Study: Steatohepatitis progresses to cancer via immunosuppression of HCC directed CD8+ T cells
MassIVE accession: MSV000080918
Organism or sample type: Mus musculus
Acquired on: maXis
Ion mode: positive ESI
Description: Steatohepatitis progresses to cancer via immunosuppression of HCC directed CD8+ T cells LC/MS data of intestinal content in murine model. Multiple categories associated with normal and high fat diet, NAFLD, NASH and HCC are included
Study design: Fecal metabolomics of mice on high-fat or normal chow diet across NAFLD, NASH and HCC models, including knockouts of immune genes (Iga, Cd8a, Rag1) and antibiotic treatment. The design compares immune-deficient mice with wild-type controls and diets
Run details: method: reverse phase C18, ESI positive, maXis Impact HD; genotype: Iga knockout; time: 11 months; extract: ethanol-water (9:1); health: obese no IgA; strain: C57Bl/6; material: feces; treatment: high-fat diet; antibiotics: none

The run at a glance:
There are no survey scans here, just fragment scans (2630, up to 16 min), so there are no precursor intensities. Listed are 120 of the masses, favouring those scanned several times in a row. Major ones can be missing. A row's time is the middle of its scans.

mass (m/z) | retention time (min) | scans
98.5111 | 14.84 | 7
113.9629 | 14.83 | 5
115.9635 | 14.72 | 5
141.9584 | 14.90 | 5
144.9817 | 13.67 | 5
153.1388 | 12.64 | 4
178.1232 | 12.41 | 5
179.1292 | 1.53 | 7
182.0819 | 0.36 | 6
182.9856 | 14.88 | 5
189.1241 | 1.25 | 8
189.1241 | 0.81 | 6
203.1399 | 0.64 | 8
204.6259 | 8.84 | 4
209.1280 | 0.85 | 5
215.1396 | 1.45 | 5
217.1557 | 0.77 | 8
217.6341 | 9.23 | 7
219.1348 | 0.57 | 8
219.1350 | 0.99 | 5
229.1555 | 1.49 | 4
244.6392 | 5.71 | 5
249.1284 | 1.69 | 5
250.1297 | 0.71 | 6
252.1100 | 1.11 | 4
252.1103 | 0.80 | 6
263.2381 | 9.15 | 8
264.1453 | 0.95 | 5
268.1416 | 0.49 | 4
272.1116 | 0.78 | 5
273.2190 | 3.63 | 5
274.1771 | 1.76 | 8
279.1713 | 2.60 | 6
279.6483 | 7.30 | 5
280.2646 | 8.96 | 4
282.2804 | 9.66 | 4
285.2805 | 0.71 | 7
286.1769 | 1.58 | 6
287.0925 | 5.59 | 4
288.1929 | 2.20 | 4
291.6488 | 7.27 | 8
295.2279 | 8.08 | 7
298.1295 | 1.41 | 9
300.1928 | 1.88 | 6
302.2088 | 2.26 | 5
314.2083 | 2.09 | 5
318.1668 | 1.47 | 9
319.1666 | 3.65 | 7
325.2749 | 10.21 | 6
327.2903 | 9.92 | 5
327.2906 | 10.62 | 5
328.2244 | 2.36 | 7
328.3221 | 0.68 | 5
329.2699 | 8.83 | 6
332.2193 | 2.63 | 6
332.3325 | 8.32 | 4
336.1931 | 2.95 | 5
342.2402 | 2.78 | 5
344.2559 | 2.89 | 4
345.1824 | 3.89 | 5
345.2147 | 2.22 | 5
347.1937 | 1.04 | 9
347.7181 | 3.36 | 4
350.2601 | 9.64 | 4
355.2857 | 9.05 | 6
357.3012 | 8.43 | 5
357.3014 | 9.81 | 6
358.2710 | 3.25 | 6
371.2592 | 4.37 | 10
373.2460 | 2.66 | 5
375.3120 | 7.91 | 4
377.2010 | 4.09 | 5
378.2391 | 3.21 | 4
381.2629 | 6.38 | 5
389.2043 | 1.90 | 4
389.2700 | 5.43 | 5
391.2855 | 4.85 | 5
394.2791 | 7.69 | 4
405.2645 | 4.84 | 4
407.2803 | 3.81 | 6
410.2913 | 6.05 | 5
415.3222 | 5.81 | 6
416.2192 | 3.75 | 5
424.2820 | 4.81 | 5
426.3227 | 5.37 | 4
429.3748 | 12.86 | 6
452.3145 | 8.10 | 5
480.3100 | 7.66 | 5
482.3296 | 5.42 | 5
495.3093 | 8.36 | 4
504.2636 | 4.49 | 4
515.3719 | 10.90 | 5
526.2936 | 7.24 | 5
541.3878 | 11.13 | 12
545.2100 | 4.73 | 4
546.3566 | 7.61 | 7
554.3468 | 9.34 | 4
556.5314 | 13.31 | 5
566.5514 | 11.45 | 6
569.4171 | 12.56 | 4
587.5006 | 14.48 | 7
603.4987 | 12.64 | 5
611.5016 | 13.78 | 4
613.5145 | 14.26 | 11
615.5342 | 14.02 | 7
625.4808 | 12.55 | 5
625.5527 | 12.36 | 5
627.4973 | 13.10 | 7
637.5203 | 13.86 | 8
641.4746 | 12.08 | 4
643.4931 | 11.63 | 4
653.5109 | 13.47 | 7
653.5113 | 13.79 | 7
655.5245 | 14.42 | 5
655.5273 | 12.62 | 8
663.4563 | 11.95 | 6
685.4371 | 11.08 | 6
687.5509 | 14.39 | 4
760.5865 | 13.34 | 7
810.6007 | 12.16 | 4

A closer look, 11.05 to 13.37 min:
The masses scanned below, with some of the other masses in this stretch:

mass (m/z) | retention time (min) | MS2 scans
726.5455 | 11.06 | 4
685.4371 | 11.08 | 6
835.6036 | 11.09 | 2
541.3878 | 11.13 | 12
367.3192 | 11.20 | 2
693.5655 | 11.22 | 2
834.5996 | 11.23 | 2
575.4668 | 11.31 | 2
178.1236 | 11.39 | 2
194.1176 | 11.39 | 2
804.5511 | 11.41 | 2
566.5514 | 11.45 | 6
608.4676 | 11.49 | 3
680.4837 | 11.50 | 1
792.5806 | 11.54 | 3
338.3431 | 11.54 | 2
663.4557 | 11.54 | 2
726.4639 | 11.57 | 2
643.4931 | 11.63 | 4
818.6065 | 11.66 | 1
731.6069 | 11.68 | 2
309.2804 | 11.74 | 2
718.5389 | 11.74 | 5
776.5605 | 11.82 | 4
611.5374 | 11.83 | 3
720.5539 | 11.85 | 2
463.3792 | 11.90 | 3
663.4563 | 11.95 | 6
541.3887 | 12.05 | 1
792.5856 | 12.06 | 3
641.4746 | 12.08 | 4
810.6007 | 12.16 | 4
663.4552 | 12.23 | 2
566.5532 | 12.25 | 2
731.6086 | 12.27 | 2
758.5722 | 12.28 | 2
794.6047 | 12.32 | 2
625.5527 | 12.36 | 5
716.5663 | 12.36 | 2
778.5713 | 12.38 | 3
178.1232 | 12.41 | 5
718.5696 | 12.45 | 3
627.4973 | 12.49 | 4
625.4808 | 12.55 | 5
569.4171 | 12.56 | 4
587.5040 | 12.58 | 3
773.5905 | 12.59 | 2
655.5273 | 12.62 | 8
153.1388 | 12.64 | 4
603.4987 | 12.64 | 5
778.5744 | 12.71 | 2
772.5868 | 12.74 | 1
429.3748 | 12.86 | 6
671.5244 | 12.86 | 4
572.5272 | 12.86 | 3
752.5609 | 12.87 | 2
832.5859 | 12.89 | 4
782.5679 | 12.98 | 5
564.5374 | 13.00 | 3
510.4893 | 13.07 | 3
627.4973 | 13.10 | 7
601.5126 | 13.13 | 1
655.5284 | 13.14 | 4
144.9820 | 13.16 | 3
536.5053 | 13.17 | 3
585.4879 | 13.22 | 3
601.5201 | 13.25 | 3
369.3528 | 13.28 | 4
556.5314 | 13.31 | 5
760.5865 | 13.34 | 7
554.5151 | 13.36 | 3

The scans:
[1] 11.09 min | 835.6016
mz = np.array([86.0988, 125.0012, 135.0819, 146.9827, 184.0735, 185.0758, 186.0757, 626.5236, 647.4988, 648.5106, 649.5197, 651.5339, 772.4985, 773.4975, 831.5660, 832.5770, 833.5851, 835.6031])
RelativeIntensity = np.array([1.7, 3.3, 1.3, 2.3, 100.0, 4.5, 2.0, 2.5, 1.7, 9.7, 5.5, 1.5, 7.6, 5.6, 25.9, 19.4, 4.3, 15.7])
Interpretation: A weak lead: PC 40:6, C48H84NO8P, [M+H]+. What was isolated is the M+1 isotope of that ion. (p = 0.54)

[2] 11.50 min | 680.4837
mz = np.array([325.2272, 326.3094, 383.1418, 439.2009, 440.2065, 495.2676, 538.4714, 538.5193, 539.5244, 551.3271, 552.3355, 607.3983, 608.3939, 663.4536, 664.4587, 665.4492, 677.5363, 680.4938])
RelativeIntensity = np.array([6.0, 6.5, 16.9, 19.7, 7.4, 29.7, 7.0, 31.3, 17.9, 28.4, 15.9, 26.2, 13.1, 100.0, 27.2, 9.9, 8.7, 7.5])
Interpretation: Tentatively Tris(2,4-di-tert-butylphenyl)phosphate, CC(C)(C)c1ccc(OP(=O)(Oc2ccc(C(C)(C)C)cc2C(C)(C)C)Oc2ccc(C(C)(C)C)cc2C(C)(C)C)c(C(C)(C)C)c1 (C42H63O4P, [M+NH4]+). (p = 0.51).
Fragment ions:
383.1418: C22H24O4P+
439.2009: C26H32O4P+
495.2676: C30H40O4P+ (C12H27N lost)
551.3271: C34H48O4P+ (C8H19N lost)
552.3355: C34H49O4P+•
663.4536: C42H64O4P+ (NH3 lost)
Ranked candidates for C42H63O4P [M+NH4]+:
Tris(2,4-di-tert-butylphenyl)phosphate, CC(C)(C)c1ccc(OP(=O)(Oc2ccc(C(C)(C)C)cc2C(C)(C)C)Oc2ccc(C(C)(C)C)cc2C(C)(C)C)c(C(C)(C)C)c1 51%
tris(3,5-ditert-butylphenyl) phosphate, CC(C)(C)c1cc(OP(=O)(Oc2cc(C(C)(C)C)cc(C(C)(C)C)c2)Oc2cc(C(C)(C)C)cc(C(C)(C)C)c2)cc(C(C)(C)C)c1 7%
not listed 42%

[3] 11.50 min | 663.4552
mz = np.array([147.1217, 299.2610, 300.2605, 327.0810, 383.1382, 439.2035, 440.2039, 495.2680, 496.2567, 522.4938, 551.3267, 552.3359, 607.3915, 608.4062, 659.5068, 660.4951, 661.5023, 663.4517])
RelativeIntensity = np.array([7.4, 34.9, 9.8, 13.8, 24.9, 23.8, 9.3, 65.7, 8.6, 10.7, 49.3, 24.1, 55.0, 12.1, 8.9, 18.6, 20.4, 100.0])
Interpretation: Appears at about the same time as scan 2, and together they fit one molecule, C42H63O4P, as [M+NH4]+ there and [M+H]+ here. So this ion is probably C42H64O4P+.
Fragment ions:
383.1382: C22H24O4P+
439.2035: C26H32O4P+
495.2680: C30H40O4P+ (C12H24 lost)
551.3267: C34H48O4P+ (C8H16 lost)
552.3359: C34H49O4P+•
607.3915: C38H56O4P+ (C4H8 lost)
663.4517: C42H64O4P+ (precursor)
Ranked candidates for C42H63O4P [M+H]+:
Tris(2,4-di-tert-butylphenyl)phosphate, CC(C)(C)c1ccc(OP(=O)(Oc2ccc(C(C)(C)C)cc2C(C)(C)C)Oc2ccc(C(C)(C)C)cc2C(C)(C)C)c(C(C)(C)C)c1 15%
not listed 85%

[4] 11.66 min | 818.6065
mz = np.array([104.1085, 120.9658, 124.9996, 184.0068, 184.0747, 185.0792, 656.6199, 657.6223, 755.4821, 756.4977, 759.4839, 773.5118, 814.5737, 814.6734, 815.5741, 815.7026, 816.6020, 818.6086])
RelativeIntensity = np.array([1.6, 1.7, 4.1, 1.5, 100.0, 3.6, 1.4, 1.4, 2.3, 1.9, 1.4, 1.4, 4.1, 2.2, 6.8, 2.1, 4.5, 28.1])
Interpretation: Lipid: PC O-40:7 (C48H84NO7P, [M+H]+).
Fragment ions:
124.9996: C2H6O4P+
184.0747: C12H10NO+
818.6086: C48H85NO7P+ (precursor)

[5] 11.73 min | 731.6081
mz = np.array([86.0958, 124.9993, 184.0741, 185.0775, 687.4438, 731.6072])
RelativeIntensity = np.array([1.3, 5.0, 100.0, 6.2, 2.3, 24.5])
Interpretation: sphingomyelin; SM 36:1;O2; C41H83N2O6P; [M+H]+.
Fragment ions:
124.9993: C2H6O4P+
184.0741: C5H15NO4P+
731.6072: C41H84N2O6P+ (precursor)

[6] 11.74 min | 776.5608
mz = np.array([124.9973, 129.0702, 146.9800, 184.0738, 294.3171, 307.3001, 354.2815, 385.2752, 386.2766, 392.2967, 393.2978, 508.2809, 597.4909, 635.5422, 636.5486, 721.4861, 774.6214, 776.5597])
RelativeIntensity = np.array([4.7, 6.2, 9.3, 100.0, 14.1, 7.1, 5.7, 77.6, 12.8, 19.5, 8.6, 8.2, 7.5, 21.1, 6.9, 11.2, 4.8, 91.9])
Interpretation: Ion formula C45H79NO7P+; adduct and structure open. (p = 1.00). Likely class: Glycerophospholipids.
Fragment ions:
129.0702: C10H9+
184.0738: C5H15NO4P+
307.3001: C21H39O+
392.2967: C27H38NO+
508.2809: C27H43NO6P+
635.5422: C43H71O3+ (C2H8NO4P lost)
636.5486: C39H75NO3P+ (C6H4O4 lost)
776.5597: C45H79NO7P+ (precursor)

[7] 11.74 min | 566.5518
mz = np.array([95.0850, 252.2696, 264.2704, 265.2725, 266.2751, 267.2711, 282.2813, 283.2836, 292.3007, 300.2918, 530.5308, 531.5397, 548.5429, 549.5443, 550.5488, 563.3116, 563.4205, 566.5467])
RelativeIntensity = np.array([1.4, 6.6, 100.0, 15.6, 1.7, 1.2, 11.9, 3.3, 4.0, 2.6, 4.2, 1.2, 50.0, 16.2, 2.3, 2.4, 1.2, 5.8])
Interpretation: Lipid: Cer 18:1;O2/18:0 (C36H71NO3, [M+H]+). Double-bond positions are not determined.
Fragment ions:
252.2696: C17H34N+
292.3007: C20H38N+
530.5308: C36H68NO+ (2 H2O lost)
548.5429: C36H70NO2+ (H2O lost)
566.5467: C36H72NO3+ (precursor)

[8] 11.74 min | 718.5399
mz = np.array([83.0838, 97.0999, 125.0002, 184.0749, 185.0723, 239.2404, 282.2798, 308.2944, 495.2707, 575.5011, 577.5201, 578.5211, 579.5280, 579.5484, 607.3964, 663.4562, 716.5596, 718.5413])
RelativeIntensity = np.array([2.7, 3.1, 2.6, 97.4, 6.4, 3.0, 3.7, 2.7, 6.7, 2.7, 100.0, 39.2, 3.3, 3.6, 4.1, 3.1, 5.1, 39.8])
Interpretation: Ion formula C39H77NO8P+; adduct and structure open. (p = 1.00). Likely class: Glycerophospholipids.
Fragment ions:
184.0749: C12H10NO+
577.5201: C37H69O4+ (C2H8NO4P lost)
718.5413: C39H77NO8P+ (precursor)

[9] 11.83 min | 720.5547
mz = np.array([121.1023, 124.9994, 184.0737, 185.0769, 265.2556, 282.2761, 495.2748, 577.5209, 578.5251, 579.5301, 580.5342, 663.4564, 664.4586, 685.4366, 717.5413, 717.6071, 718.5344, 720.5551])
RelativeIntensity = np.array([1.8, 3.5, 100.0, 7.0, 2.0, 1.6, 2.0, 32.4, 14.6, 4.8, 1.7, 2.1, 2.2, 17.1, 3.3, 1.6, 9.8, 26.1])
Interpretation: PC 31:0, C39H78NO8P, [M+H]+; phosphatidylcholine by its class-specific fragments.
Fragment ions:
184.0737: C5H15NO4P+
577.5209: C37H69O4+
720.5551: C39H79NO8P+ (precursor)

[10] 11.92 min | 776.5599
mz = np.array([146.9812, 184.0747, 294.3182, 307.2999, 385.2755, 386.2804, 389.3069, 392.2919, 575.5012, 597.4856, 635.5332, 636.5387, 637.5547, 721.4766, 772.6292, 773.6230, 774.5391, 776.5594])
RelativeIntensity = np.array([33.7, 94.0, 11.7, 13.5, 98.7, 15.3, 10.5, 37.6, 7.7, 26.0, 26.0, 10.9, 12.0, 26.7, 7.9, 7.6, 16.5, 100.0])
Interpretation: Ion formula C45H79NO7P+; adduct and structure open. (p = 1.00). Likely class: Glycerophospholipids.
Fragment ions:
184.0747: C12H10NO+
307.2999: C21H39O+
575.5012: C37H67O4+
637.5547: C43H73O3+ (C2H6NO4P lost)
776.5594: C45H79NO7P+ (precursor)

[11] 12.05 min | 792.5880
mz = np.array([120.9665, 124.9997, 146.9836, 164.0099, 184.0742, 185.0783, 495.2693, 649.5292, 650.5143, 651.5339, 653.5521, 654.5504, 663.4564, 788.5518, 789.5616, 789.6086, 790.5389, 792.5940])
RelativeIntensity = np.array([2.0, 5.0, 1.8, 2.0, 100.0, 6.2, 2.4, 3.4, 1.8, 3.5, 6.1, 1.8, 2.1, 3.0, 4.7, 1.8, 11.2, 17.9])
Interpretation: ether phosphatidylcholine; PC O-38:6; C46H82NO7P; [M+H]+.
Fragment ions:
124.9997: C2H6O4P+
184.0742: C5H15NO4P+
653.5521: C43H73O4+ (C3H10NO3P lost)
792.5940: C46H83NO7P+ (precursor)

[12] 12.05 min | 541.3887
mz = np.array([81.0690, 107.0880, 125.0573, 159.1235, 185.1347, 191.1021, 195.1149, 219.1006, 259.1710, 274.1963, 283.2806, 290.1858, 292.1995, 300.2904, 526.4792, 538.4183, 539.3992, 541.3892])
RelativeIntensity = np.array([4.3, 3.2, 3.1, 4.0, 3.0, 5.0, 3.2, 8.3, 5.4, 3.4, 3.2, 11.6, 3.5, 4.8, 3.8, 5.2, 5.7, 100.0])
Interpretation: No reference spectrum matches. Formula: undetermined. Low-mass fragments fit 159.1235 C6H15N4O+, 81.0690 C6H9+.

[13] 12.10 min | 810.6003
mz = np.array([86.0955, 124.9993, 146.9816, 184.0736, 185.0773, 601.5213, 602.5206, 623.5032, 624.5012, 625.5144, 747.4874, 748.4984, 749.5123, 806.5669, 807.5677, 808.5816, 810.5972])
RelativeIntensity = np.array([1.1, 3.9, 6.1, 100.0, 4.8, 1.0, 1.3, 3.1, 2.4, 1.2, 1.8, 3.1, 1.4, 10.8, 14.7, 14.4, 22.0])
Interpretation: Likely formula C46H84NO8P ([M+H]+, ion C46H85NO8P+). (p = 0.92). Likely class: Glycerophospholipids.
Fragment ions:
184.0736: C5H15NO4P+
810.5972: C46H85NO8P+ (precursor)

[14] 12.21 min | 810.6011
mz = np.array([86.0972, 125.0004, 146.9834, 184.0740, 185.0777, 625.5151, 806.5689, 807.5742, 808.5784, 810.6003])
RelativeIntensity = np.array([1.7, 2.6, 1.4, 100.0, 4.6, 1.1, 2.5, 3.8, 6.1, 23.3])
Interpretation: Level 3: PC 38:4 | C46H84NO8P | [M+H]+.
Fragment ions:
184.0740: C5H15NO4P+
810.6003: C46H85NO8P+ (precursor)

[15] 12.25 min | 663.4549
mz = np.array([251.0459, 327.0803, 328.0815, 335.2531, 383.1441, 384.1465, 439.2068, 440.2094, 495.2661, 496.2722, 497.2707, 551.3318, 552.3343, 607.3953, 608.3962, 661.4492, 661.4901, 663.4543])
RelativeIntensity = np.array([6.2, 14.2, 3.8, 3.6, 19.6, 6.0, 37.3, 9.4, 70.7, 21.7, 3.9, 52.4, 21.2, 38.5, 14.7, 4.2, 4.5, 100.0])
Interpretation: Putatively Tris(2,4-di-tert-butylphenyl)phosphate (C42H63O4P, [M+H]+): CC(C)(C)c1ccc(OP(=O)(Oc2ccc(C(C)(C)C)cc2C(C)(C)C)Oc2ccc(C(C)(C)C)cc2C(C)(C)C)c(C(C)(C)C)c1. Class: Organic phosphoric acids and derivatives.
Fragment ions:
495.2661: C30H40O4P+ (C12H24 lost)
663.4543: C42H64O4P+ (precursor)

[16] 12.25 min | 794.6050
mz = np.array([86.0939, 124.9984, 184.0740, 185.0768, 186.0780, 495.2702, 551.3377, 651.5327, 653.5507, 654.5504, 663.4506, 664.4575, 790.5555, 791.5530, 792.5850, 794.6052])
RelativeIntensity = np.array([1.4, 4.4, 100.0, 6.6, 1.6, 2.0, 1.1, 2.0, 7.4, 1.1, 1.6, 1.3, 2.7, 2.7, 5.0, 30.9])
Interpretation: Level 3: PC O-38:5 | C46H84NO7P | [M+H]+. Only the total of carbons and double bonds is known.
Fragment ions:
184.0740: C5H15NO4P+
794.6052: C46H85NO7P+ (precursor)

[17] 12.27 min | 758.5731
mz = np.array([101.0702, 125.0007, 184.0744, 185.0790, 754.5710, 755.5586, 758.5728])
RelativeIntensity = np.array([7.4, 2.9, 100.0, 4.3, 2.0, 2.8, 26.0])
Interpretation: PC 34:2, C42H80NO8P, [M+H]+; phosphatidylcholine by its class-specific fragments.

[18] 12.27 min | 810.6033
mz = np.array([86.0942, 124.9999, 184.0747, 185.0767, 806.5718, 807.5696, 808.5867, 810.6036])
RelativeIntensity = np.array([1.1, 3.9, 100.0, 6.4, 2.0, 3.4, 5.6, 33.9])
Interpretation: phosphatidylcholine; PC 38:4; C46H84NO8P; [M+H]+. Sum composition; the individual chains are not resolved.
Fragment ions:
184.0747: C12H10NO+
810.6036: C46H85NO8P+ (precursor)

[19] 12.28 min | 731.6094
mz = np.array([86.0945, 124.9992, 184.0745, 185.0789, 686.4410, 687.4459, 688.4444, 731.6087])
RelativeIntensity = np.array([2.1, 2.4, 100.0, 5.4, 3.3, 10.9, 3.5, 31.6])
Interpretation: SM 36:1;O2, C41H83N2O6P, [M+H]+; sphingomyelin by its class-specific fragments.

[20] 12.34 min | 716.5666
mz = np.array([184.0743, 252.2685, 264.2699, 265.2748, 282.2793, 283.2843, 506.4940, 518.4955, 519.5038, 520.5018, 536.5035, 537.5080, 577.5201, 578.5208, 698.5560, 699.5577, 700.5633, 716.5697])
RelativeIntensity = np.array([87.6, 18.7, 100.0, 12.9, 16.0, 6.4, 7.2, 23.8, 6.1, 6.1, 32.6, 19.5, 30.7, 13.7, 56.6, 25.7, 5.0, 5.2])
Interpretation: Level 3: C40H77NO9 | [M+H]+ | HexCer 34:1;O3 or isomer.
Fragment ions:
252.2685: C17H34N+
264.2699: C18H34N+
282.2793: C18H36NO+
506.4940: C33H64NO2+
716.5697: C40H78NO9+ (precursor)

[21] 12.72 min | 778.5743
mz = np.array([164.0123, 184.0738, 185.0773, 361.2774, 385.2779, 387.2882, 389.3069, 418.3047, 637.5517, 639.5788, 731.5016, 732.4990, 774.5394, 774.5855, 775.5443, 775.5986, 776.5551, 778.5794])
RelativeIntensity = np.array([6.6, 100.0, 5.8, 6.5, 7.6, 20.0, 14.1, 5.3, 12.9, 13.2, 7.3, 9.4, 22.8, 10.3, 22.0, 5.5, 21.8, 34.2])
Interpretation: Best ion formula, uncertain: C45H81NO7P+. (p = 0.74). Likely class: Glycerophospholipids.
Fragment ions:
184.0738: C5H15NO4P+
387.2882: C25H39O3+
778.5794: C45H81NO7P+ (precursor)

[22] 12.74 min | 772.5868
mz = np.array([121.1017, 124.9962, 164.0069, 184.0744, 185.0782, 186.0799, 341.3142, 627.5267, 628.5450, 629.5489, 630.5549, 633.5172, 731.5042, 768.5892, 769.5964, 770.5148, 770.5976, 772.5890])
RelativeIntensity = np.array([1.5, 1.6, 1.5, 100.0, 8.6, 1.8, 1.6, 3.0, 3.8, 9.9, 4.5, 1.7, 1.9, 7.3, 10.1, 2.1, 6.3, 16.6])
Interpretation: Ion formula C43H83NO8P+; adduct and structure open. (p = 0.99). Likely class: Glycerophospholipids.
Fragment ions:
629.5489: C41H73O4+
772.5890: C43H83NO8P+ (precursor)

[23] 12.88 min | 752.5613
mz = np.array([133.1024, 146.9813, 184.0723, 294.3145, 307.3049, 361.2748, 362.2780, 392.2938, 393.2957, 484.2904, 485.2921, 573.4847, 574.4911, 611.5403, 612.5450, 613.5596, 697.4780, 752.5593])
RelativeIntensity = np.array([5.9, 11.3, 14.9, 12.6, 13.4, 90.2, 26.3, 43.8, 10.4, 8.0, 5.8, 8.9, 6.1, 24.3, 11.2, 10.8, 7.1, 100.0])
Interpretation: Ion formula C43H79NO7P+; adduct and structure open. (p = 1.00). Likely class: Glycerophospholipids.
Fragment ions:
184.0723: C5H15NO4P+
294.3145: C20H40N+
361.2748: C23H37O3+
573.4847: C37H65O4+ (C6H14NO3P lost)
611.5403: C41H71O3+ (C2H8NO4P lost)
752.5593: C43H79NO7P+ (precursor)

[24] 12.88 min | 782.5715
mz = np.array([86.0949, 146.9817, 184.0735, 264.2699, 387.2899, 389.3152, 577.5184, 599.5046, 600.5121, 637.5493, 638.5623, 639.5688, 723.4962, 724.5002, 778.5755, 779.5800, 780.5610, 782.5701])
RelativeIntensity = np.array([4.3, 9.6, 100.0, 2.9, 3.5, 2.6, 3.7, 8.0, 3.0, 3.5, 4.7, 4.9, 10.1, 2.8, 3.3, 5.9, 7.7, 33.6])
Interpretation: Ion formula C42H82NNaO8P+; adduct and structure open. (p = 0.97).
Fragment ions:
146.9817: C2H5NaO4P+
599.5046: C39H67O4+
639.5688: C41H76NaO3+ (CH6NO5P lost)
723.4962: C39H73NaO8P+ (C3H9N lost)
782.5701: C42H82NNaO8P+ (precursor)

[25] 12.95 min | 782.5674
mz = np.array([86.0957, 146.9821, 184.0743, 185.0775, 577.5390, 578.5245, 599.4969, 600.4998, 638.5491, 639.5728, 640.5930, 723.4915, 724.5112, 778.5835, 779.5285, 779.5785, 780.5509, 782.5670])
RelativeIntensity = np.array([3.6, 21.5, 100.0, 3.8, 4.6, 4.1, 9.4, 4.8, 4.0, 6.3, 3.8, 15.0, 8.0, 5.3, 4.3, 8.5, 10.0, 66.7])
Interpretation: Ion formula C42H82NNaO8P+; adduct and structure open. (p = 0.97). Likely class: Glycerophospholipids.
Fragment ions:
146.9821: C2H5NaO4P+
184.0743: C5H15NO4P+
723.4915: C39H73NaO8P+ (C3H9N lost)
782.5670: C42H82NNaO8P+ (precursor)

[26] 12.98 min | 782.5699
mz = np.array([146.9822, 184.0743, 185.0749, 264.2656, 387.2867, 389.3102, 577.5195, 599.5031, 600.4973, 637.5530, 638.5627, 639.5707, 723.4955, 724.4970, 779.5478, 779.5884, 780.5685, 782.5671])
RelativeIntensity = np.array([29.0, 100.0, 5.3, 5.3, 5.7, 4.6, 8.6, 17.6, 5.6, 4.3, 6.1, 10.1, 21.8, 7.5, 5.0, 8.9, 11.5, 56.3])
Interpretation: Ion formula C42H82NNaO8P+; adduct and structure open. (p = 0.97). Likely class: Glycerophospholipids.
Fragment ions:
146.9822: C2H5NaO4P+
264.2656: C16H35NNa+
600.4973: C36H67NNaO4+ (C6H15O4P lost)
723.4955: C39H73NaO8P+ (C3H9N lost)
782.5671: C42H82NNaO8P+ (precursor)

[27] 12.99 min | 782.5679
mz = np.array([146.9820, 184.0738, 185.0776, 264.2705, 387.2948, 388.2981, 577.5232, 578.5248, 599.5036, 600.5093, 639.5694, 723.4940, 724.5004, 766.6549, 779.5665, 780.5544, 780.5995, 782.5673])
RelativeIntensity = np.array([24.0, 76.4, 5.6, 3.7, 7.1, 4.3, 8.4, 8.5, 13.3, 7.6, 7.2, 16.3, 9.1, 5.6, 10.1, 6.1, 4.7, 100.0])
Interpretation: Ion formula C42H82NNaO8P+; adduct and structure open. (p = 0.97). Likely class: Glycerophospholipids.
Fragment ions:
146.9820: C2H5NaO4P+
577.5232: C40H67NO+•
639.5694: C41H76NaO3+ (CH6NO5P lost)
723.4940: C39H73NaO8P+ (C3H9N lost)
782.5673: C42H82NNaO8P+ (precursor)

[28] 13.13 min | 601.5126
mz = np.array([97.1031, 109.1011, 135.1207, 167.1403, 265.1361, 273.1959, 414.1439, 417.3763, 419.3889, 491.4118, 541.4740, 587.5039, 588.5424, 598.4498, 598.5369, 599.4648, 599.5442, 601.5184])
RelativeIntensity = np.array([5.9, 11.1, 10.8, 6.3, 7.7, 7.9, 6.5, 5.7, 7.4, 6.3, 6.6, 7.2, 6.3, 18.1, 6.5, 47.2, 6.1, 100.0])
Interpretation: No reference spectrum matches. Formula: undetermined. Low-mass fragments fit 109.1011 C8H13+.

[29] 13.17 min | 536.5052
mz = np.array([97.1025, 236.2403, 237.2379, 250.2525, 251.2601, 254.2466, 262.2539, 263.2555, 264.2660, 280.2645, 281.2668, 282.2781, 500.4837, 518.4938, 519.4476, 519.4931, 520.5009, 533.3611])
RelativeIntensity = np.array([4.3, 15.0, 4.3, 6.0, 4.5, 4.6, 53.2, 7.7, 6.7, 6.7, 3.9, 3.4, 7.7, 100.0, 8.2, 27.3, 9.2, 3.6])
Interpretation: Likely formula C34H65NO3 ([M+H]+, ion C34H66NO3+). (p = 0.96). Likely class: Sphingolipids.
Fragment ions:
250.2525: C17H32N+
254.2466: C16H32NO+
262.2539: C18H32N+
280.2645: C18H34NO+
500.4837: C34H62NO+ (2 H2O lost)
518.4938: C34H64NO2+ (H2O lost)

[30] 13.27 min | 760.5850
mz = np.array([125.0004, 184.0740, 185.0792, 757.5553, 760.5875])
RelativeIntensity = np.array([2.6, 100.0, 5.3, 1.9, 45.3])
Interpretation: Likely formula C42H82NO8P ([M+H]+, ion C42H83NO8P+). (p = 0.96). Likely class: Glycerophospholipids.
Fragment ions:
184.0740: C5H15NO4P+
760.5875: C42H83NO8P+ (precursor)

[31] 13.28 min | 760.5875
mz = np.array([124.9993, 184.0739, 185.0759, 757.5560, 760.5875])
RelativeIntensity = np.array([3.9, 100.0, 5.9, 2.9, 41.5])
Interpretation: Likely formula C42H82NO8P ([M+H]+, ion C42H83NO8P+). (p = 0.96).
Fragment ions:
184.0739: C5H15NO4P+
760.5875: C42H83NO8P+ (precursor)

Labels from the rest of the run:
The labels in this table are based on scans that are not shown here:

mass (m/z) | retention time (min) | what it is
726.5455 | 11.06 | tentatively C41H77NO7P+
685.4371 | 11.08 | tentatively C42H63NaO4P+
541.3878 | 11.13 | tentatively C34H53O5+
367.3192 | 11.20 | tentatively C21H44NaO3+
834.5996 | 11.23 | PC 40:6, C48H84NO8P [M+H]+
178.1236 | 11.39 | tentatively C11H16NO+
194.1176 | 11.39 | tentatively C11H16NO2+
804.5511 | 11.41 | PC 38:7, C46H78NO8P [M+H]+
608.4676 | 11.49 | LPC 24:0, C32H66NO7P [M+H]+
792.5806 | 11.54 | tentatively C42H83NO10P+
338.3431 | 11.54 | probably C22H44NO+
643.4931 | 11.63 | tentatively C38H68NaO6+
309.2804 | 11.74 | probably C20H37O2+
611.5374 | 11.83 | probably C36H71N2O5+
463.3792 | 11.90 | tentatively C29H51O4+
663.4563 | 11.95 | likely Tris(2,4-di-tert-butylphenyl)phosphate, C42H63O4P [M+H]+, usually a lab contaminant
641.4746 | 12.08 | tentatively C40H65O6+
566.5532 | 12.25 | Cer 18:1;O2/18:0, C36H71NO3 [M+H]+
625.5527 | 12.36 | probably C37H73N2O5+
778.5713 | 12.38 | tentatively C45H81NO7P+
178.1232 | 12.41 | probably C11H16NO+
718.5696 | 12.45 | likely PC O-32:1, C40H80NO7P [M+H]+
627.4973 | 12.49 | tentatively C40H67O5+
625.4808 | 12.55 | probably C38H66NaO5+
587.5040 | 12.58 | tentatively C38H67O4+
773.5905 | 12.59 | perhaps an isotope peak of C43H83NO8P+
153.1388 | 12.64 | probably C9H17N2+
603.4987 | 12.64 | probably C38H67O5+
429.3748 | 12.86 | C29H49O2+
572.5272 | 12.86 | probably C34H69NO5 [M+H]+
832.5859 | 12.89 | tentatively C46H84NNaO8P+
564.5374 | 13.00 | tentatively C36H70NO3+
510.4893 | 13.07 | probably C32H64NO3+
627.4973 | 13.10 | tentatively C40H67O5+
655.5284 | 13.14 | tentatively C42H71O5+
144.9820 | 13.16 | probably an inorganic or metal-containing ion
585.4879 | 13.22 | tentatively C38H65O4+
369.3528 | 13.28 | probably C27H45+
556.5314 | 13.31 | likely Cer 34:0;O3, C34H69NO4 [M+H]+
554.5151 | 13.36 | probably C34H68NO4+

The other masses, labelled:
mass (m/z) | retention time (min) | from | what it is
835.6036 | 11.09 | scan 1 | perhaps an isotope peak of C48H85NO8P+
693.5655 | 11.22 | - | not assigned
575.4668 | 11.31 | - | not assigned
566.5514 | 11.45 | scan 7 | Cer 18:1;O2/18:0, C36H71NO3 [M+H]+
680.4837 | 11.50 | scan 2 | tentatively Tris(2,4-di-tert-butylphenyl)phosphate, C42H63O4P [M+NH4]+, usually a lab contaminant
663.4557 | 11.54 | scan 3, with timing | probably [M+H]+ of the molecule that gives 680.4837 (tentatively Tris(2,4-di-tert-butylphenyl)phosphate), usually a lab contaminant
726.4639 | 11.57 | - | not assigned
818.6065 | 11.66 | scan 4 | PC O-40:7, C48H84NO7P [M+H]+
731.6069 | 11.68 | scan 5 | SM 36:1;O2, C41H83N2O6P [M+H]+
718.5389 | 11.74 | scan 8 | C39H77NO8P+
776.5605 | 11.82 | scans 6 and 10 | C45H79NO7P+
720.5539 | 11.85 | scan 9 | PC 31:0, C39H78NO8P [M+H]+
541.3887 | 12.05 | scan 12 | not assigned
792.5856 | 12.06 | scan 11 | PC O-38:6, C46H82NO7P [M+H]+
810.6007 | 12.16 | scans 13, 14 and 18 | PC 38:4, C46H84NO8P [M+H]+
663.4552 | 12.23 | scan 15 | putatively Tris(2,4-di-tert-butylphenyl)phosphate, C42H63O4P [M+H]+, usually a lab contaminant
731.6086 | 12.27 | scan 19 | SM 36:1;O2, C41H83N2O6P [M+H]+
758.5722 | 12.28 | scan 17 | PC 34:2, C42H80NO8P [M+H]+
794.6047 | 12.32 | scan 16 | PC O-38:5, C46H84NO7P [M+H]+
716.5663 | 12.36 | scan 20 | tentatively HexCer 34:1;O3 or an isomer, C40H77NO9 [M+H]+
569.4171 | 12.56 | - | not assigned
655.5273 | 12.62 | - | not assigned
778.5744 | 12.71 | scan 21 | tentatively C45H81NO7P+
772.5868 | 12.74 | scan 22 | C43H83NO8P+
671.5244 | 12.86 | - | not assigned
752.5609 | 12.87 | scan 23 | C43H79NO7P+
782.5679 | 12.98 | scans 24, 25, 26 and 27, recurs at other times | C42H82NNaO8P+ (perhaps background, or a peak's tail)
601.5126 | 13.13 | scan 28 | not assigned
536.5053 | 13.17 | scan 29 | probably C34H65NO3 [M+H]+
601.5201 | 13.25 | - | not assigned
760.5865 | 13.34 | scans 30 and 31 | probably C42H82NO8P [M+H]+

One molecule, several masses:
- At 11.50 min, 2 masses probably come from one molecule, tentatively Tris(2,4-di-tert-butylphenyl)phosphate (C42H63O4P), usually a lab contaminant: 680.4837 [M+NH4]+ and 663.4557 [M+H]+.